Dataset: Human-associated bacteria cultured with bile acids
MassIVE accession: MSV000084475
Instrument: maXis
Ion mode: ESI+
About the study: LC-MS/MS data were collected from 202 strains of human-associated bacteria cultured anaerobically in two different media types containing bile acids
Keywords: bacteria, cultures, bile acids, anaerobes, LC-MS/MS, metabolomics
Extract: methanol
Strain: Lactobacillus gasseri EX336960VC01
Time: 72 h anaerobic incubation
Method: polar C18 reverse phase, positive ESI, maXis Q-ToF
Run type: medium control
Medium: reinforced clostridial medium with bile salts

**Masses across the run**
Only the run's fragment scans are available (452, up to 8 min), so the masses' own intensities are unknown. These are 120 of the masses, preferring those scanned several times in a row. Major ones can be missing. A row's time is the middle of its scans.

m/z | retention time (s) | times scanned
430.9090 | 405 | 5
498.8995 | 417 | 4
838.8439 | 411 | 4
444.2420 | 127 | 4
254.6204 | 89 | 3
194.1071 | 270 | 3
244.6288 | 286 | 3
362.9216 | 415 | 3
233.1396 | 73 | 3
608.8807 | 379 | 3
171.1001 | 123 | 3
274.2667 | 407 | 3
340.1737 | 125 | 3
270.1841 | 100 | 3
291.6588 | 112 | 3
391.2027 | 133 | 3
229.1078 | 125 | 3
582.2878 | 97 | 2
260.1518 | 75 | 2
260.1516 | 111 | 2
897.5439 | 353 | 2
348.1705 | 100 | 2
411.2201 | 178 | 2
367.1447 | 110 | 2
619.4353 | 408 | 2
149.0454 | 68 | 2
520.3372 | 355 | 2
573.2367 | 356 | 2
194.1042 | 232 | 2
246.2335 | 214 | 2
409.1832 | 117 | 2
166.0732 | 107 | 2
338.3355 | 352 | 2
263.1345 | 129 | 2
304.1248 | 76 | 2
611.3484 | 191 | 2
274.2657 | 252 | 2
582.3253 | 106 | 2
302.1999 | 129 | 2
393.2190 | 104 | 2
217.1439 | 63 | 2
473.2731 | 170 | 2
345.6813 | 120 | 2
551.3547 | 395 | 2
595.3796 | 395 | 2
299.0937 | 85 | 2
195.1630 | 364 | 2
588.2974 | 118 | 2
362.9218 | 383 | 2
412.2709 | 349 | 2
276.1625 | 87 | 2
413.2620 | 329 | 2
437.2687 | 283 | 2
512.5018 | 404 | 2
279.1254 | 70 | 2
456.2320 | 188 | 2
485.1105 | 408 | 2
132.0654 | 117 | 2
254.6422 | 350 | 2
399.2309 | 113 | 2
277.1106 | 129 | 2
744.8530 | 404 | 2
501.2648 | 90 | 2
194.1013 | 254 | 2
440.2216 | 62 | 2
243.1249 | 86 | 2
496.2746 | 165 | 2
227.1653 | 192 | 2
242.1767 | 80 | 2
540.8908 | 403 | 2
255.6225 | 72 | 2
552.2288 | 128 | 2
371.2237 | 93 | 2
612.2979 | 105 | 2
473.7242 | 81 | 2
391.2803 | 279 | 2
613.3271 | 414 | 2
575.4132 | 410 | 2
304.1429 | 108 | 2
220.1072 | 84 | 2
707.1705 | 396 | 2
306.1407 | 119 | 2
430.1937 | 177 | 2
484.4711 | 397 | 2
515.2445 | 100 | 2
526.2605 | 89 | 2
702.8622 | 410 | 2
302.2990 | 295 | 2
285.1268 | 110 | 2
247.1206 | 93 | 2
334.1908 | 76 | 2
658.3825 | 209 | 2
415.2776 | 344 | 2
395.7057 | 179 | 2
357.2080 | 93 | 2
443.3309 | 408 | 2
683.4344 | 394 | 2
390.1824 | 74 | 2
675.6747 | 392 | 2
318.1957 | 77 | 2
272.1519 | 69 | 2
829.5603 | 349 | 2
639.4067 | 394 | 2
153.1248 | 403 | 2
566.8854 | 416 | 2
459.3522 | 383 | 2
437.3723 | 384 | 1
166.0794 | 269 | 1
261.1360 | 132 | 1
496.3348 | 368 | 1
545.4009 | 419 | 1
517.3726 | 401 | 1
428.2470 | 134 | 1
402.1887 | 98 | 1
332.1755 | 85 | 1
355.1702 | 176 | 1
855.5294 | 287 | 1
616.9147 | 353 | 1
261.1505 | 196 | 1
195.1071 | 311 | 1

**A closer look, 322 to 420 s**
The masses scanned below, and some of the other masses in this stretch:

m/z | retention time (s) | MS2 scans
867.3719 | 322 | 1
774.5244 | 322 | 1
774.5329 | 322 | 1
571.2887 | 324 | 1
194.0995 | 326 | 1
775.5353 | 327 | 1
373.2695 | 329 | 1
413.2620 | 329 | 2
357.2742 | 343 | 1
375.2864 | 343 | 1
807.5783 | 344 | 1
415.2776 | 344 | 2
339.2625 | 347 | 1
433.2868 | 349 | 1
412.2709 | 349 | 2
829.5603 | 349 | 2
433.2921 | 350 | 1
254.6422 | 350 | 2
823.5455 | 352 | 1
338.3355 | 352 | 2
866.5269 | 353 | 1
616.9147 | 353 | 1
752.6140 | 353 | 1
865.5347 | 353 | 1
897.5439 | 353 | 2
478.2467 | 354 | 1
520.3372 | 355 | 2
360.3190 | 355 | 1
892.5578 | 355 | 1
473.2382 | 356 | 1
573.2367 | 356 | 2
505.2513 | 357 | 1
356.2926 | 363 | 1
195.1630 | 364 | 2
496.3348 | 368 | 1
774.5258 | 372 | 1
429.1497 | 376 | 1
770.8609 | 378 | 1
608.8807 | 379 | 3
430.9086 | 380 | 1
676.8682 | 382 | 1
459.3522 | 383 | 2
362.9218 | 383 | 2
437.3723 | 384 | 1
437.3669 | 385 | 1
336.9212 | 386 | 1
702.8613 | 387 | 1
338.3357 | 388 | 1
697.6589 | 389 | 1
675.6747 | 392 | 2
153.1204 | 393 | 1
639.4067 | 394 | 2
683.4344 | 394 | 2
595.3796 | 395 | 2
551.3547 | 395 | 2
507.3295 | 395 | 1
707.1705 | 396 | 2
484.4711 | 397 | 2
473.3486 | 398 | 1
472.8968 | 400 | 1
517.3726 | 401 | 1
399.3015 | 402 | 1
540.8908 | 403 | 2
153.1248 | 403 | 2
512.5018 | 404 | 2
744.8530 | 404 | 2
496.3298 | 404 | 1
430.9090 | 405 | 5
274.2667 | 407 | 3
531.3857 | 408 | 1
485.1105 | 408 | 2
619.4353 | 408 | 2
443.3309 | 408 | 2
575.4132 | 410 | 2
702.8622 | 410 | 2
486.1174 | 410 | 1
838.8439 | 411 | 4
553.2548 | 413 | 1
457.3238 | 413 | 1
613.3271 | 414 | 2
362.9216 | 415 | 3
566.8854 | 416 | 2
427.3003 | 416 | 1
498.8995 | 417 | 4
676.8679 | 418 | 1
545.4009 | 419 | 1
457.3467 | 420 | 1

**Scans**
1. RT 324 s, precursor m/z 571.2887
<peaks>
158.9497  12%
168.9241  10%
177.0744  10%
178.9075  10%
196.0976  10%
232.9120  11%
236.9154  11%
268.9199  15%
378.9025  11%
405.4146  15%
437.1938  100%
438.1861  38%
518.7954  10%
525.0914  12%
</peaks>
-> Tentative composition C32H43O9+. A better scan would help confirm this. Confidence 0.65.
Assigned peaks:
- 437.1938: C26H29O6+
- 438.1861: C22H30O9+•

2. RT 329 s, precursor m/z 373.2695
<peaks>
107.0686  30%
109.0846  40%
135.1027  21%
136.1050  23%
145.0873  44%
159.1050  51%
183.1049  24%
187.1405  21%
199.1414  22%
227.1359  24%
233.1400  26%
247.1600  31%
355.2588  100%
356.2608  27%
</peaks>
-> Tentatively Lipoxamycin, CC(C)CCCC(=O)CCCCCCC(=O)CCN(O)C(=O)C(N)CO (C19H36N2O5, [M+H]+).

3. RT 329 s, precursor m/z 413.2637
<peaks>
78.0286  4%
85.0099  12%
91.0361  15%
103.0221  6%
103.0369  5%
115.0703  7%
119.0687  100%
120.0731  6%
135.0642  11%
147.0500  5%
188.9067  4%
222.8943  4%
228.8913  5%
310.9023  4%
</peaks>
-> Tentative composition C24H38NaO4+. A better scan would help confirm this.

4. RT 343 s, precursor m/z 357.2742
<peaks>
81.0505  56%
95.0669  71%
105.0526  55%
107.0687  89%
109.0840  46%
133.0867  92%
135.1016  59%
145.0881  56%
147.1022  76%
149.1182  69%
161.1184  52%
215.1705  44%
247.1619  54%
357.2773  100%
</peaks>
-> Tentative composition C22H38NaO2+. Possibly formed in the source. Some main peaks are unassigned, so the spectrum may be mixed.

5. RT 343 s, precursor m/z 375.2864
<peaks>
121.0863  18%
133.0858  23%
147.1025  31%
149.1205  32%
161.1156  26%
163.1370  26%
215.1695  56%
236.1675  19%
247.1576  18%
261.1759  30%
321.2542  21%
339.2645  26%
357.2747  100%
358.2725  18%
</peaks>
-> Losses from the precursor: H2O to 357.2747, 2 H2O to 339.2645, 3 H2O to 321.2542. Fragments with one fitting formula: 121.0863 C5H13O3+. Formula: undetermined. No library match.

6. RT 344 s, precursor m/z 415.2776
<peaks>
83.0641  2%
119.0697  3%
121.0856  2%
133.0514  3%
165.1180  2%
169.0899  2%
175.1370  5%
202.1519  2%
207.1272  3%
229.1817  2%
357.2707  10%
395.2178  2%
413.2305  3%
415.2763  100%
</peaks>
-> Fragments with one fitting formula: 121.0856 C5H13O3+, 119.0697 C5H11O3+. Formula: undetermined. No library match.

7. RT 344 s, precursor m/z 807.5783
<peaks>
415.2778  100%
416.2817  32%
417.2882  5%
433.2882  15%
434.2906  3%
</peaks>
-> Tentative composition C48H80NaO8+. A better scan would help confirm this.

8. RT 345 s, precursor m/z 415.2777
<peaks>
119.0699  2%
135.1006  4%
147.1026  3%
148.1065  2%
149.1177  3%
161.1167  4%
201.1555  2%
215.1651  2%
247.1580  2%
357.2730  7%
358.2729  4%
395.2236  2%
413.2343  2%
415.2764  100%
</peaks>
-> Fragments with one fitting formula: 149.1177 C7H17O3+, 135.1006 C6H15O3+, 119.0699 C5H11O3+. Formula: undetermined. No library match.

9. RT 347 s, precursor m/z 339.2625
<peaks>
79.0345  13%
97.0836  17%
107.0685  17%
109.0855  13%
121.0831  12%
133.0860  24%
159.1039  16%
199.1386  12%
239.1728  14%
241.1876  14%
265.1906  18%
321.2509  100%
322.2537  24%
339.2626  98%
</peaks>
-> Losses from the precursor: H2O to 321.2509. Formula: undetermined. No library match.

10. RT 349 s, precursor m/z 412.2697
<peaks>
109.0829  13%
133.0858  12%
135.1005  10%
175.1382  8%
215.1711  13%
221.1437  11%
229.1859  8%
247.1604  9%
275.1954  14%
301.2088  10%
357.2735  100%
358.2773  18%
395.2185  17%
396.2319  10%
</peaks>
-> Tentative composition C22H38NO6+. A better scan would help confirm this. Some main peaks are unassigned, so the spectrum may be mixed.

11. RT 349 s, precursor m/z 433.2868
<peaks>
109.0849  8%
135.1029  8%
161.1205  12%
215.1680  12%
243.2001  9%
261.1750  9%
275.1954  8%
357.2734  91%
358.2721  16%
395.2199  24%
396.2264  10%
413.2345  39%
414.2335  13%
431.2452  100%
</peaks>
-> Formula: undetermined. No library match.

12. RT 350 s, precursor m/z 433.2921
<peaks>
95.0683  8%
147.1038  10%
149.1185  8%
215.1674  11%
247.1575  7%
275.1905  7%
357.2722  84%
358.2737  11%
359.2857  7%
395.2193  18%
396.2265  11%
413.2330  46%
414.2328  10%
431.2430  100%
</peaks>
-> Tentative composition C24H42NaO5+. Another ion of the same compound would help confirm this. Some main peaks are unassigned, so the spectrum may be mixed.

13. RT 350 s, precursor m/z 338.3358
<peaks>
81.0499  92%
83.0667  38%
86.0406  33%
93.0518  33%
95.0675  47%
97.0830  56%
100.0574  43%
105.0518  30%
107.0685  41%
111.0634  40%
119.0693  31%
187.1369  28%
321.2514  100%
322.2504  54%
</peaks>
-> Fragments with one fitting formula: 119.0693 C5H11O3+. Formula: undetermined. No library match.

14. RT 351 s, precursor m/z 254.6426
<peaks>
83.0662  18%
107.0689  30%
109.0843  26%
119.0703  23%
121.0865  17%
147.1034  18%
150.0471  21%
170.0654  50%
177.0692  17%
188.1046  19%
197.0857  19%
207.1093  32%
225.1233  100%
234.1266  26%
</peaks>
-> Formula: undetermined. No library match.

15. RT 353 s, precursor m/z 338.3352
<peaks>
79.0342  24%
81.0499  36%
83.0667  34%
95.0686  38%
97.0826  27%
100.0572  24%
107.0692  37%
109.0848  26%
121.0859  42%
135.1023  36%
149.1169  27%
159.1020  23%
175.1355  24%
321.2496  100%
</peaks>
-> Fragments with one fitting formula: 135.1023 C6H15O3+, 121.0859 C5H13O3+. Formula: undetermined. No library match.

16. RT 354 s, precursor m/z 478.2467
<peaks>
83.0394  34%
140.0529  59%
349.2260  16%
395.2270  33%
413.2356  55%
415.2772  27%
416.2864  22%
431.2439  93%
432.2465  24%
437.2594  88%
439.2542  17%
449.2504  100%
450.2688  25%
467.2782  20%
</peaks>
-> Formula: undetermined. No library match.

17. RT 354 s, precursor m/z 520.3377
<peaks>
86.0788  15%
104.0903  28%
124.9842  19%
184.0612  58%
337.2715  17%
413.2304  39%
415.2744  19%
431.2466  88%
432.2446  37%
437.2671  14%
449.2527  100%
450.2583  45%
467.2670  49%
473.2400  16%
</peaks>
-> Tentative composition C26H51NO7P+. A better scan would help confirm this.

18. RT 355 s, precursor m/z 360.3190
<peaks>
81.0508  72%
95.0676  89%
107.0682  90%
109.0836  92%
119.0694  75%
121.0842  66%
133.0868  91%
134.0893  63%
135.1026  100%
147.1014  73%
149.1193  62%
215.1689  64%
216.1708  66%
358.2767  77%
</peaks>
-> Fragments with one fitting formula: 133.0868 C6H13O3+, 119.0694 C5H11O3+. Formula: undetermined. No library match.

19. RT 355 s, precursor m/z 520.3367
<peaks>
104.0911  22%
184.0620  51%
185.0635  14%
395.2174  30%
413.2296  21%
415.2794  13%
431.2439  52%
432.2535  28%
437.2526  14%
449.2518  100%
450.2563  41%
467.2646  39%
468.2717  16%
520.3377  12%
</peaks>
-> Tentatively the lipid LPC 18:2 (C26H50NO7P, [M+H]+). A better scan would help confirm this. Confidence 0.56.
Assigned peaks:
- 395.2174: C18H36O7P+
- 415.2794: C19H44O7P+
- 431.2439: C21H38NO6P+•
- 432.2535: C21H39NO6P+
- 520.3377: C26H51NO7P+ precursor

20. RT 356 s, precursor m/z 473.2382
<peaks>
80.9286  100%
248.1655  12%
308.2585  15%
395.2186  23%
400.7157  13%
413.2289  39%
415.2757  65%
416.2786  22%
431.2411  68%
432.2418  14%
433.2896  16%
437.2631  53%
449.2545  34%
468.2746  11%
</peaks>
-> Losses from the precursor: HCl to 437.2631. Formula: undetermined. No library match.

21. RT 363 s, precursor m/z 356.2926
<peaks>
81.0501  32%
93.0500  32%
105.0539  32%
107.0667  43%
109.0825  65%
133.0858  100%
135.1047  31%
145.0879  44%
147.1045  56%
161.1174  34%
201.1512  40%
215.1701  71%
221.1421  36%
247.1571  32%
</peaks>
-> Tentative composition C24H38NO+. A better scan would help confirm this. Some main peaks are unassigned, so the spectrum may be mixed.

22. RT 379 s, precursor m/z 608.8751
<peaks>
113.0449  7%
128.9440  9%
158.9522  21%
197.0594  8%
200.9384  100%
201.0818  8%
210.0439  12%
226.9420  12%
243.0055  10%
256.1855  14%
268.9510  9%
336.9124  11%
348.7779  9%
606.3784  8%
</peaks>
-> Likely inorganic or metal-containing ion. A better scan would help confirm this. Confidence 0.75.

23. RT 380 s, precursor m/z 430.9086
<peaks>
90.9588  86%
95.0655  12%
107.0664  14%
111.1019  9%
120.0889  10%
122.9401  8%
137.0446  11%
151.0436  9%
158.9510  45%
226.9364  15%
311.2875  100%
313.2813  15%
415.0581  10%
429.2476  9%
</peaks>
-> Likely inorganic or metal-containing ion. A better scan would help confirm this. Confidence 0.57.

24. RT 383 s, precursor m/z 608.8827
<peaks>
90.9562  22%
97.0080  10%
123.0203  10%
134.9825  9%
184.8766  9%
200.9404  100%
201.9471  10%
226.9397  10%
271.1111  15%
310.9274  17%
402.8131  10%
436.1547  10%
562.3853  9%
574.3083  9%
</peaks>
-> Likely inorganic or metal-containing ion. A better scan would help confirm this. Confidence 0.76.

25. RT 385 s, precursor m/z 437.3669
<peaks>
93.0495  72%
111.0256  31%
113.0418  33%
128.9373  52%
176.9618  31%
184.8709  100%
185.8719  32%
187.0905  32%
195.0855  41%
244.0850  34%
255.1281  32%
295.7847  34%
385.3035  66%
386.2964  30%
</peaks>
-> Formula: undetermined. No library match.

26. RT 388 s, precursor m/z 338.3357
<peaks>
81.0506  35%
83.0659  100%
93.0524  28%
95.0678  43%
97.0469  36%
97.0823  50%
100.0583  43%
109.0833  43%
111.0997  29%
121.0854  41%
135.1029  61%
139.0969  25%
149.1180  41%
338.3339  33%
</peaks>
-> Fragments with one fitting formula: 121.0854 C5H13O3+. Formula: undetermined. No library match.

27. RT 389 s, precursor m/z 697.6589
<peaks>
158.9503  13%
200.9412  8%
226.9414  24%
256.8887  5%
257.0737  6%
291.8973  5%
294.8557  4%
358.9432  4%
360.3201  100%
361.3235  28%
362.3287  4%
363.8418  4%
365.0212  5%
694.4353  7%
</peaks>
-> Ion formula C44H86N2NaO2+; adduct and structure open. A better scan would help confirm this.

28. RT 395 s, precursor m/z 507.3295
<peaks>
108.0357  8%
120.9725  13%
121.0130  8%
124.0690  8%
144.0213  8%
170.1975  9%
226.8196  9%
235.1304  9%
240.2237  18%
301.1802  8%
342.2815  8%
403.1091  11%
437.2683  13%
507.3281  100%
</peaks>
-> Tentative composition C29H47O7+. A better scan would help confirm this.

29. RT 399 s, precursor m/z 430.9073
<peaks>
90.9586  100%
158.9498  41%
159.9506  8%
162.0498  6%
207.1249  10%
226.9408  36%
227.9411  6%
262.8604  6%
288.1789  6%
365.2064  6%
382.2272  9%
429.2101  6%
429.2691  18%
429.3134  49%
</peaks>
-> Likely inorganic or metal-containing ion. A better scan would help confirm this. Confidence 0.51.

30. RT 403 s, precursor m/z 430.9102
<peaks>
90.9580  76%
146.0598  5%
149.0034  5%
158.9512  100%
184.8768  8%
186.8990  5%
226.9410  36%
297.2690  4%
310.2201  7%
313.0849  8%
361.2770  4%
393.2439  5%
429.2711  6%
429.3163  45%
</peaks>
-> Likely salt cluster ion. Confidence 0.80.

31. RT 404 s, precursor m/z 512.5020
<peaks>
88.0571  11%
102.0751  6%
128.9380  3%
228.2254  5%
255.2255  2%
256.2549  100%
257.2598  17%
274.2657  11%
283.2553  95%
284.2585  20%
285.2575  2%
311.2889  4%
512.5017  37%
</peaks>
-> Ion formula C32H66NO3+; adduct and structure open. A better scan would help confirm this. Some main peaks are unassigned, so the spectrum may be mixed.

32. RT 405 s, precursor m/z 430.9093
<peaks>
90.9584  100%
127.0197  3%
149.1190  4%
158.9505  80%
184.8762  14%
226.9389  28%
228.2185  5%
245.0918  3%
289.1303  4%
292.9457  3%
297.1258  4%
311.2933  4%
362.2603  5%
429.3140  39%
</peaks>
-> Likely inorganic or metal-containing ion. Confidence 0.80.

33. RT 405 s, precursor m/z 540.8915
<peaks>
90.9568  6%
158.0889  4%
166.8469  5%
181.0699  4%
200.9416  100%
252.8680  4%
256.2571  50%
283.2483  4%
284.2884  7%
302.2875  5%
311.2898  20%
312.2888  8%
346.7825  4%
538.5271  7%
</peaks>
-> Likely inorganic or metal-containing ion. A better scan would help confirm this. Confidence 0.58.

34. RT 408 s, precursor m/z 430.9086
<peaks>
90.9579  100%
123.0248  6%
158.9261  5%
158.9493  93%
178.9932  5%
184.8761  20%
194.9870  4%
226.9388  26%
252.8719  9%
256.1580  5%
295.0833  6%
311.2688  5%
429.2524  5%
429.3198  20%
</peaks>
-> Likely inorganic or metal-containing ion. Confidence 0.80.

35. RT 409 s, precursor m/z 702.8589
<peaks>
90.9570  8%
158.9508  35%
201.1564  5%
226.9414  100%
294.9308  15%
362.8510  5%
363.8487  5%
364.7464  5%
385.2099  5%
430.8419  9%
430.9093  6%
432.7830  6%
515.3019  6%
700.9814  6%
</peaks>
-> Likely salt cluster ion. A better scan would help confirm this. Confidence 0.79.

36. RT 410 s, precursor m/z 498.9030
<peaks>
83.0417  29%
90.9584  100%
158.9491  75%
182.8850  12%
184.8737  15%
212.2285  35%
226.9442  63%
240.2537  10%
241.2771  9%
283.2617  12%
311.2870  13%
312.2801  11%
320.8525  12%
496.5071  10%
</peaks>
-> Likely salt cluster ion. Confidence 0.80.

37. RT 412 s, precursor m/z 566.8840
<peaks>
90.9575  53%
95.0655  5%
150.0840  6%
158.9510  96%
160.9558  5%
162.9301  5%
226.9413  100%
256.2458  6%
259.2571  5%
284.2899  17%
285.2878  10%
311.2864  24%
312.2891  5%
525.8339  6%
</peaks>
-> Likely salt cluster ion. Confidence 0.80.

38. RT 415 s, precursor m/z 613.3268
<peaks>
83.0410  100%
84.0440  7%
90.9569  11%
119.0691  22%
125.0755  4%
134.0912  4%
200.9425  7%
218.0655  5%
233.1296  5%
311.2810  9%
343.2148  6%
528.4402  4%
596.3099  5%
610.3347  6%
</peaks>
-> Tentative composition C34H37N12+. A better scan would help confirm this. Some main peaks are unassigned, so the spectrum may be mixed.

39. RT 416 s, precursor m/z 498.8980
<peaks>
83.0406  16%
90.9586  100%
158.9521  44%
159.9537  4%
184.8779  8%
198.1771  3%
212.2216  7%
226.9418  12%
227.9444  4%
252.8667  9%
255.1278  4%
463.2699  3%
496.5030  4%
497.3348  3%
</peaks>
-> Likely salt cluster ion. Confidence 0.80.

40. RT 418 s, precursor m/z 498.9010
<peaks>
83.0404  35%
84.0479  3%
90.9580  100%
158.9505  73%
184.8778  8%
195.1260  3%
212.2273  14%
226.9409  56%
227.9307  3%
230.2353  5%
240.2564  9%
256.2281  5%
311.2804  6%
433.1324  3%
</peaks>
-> Likely salt cluster ion. Confidence 0.80.

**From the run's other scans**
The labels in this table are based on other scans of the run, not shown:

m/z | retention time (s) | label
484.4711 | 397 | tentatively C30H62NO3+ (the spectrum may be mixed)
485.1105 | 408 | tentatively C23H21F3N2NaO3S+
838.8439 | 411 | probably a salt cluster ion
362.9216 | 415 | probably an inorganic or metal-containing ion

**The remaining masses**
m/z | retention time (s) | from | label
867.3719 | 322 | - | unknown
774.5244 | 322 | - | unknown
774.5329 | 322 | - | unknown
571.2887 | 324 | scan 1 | tentatively C32H43O9+
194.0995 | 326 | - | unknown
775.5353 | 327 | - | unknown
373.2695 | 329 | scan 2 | tentatively Lipoxamycin, C19H36N2O5 [M+H]+
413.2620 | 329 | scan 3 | tentatively C24H38NaO4+
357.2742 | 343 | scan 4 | tentatively C22H38NaO2+ (the spectrum may be mixed)
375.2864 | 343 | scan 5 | unknown
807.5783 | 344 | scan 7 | tentatively C48H80NaO8+
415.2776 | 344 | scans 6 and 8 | unknown
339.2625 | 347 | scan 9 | unknown
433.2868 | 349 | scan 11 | unknown
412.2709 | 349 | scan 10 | tentatively C22H38NO6+ (the spectrum may be mixed)
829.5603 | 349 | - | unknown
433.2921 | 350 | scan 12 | tentatively C24H42NaO5+ (the spectrum may be mixed)
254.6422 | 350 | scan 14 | unknown
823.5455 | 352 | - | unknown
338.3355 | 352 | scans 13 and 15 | unknown
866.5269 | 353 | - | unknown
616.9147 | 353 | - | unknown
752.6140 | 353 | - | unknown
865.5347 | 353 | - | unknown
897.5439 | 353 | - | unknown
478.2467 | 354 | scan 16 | unknown
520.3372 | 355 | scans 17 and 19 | tentatively LPC 18:2, C26H50NO7P [M+H]+
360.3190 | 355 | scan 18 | unknown
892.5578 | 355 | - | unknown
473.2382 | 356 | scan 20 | unknown
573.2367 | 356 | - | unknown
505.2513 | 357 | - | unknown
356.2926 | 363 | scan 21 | tentatively C24H38NO+ (the spectrum may be mixed)
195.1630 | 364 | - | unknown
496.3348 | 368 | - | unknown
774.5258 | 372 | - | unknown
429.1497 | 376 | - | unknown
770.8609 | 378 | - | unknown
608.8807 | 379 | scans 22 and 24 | probably an inorganic or metal-containing ion
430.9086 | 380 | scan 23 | probably an inorganic or metal-containing ion
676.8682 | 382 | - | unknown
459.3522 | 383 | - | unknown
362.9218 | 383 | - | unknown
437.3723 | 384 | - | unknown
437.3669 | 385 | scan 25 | unknown
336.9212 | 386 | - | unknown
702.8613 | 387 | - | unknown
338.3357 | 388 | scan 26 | unknown
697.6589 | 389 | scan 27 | probably C44H86N2NaO2+
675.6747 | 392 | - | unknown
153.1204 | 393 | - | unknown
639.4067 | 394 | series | likely a PEG-type polymer or detergent, in a series 44.026 Da apart in neutral mass
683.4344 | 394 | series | likely a PEG-type polymer or detergent, in a series 44.026 Da apart in neutral mass
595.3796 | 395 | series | likely a PEG-type polymer or detergent, in a series 44.026 Da apart in neutral mass
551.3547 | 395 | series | likely a PEG-type polymer or detergent, in a series 44.026 Da apart in neutral mass
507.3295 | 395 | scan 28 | tentatively C29H47O7+, in a PEG-type series, so probably a contaminant
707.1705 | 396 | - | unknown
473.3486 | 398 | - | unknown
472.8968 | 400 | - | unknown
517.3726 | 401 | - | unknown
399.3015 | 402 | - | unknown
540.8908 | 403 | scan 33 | probably an inorganic or metal-containing ion
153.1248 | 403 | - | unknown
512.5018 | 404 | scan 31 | probably C32H66NO3+ (the spectrum may be mixed)
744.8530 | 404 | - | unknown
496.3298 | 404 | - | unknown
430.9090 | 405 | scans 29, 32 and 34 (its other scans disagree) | probably an inorganic or metal-containing ion
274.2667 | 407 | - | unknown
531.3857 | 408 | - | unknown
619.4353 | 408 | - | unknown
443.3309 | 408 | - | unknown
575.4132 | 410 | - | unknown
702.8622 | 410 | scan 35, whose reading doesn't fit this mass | unknown
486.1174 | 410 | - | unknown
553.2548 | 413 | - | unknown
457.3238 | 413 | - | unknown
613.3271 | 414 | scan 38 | tentatively C34H37N12+ (the spectrum may be mixed)
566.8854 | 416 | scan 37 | probably a salt cluster ion
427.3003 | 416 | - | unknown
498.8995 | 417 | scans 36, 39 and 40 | probably a salt cluster ion
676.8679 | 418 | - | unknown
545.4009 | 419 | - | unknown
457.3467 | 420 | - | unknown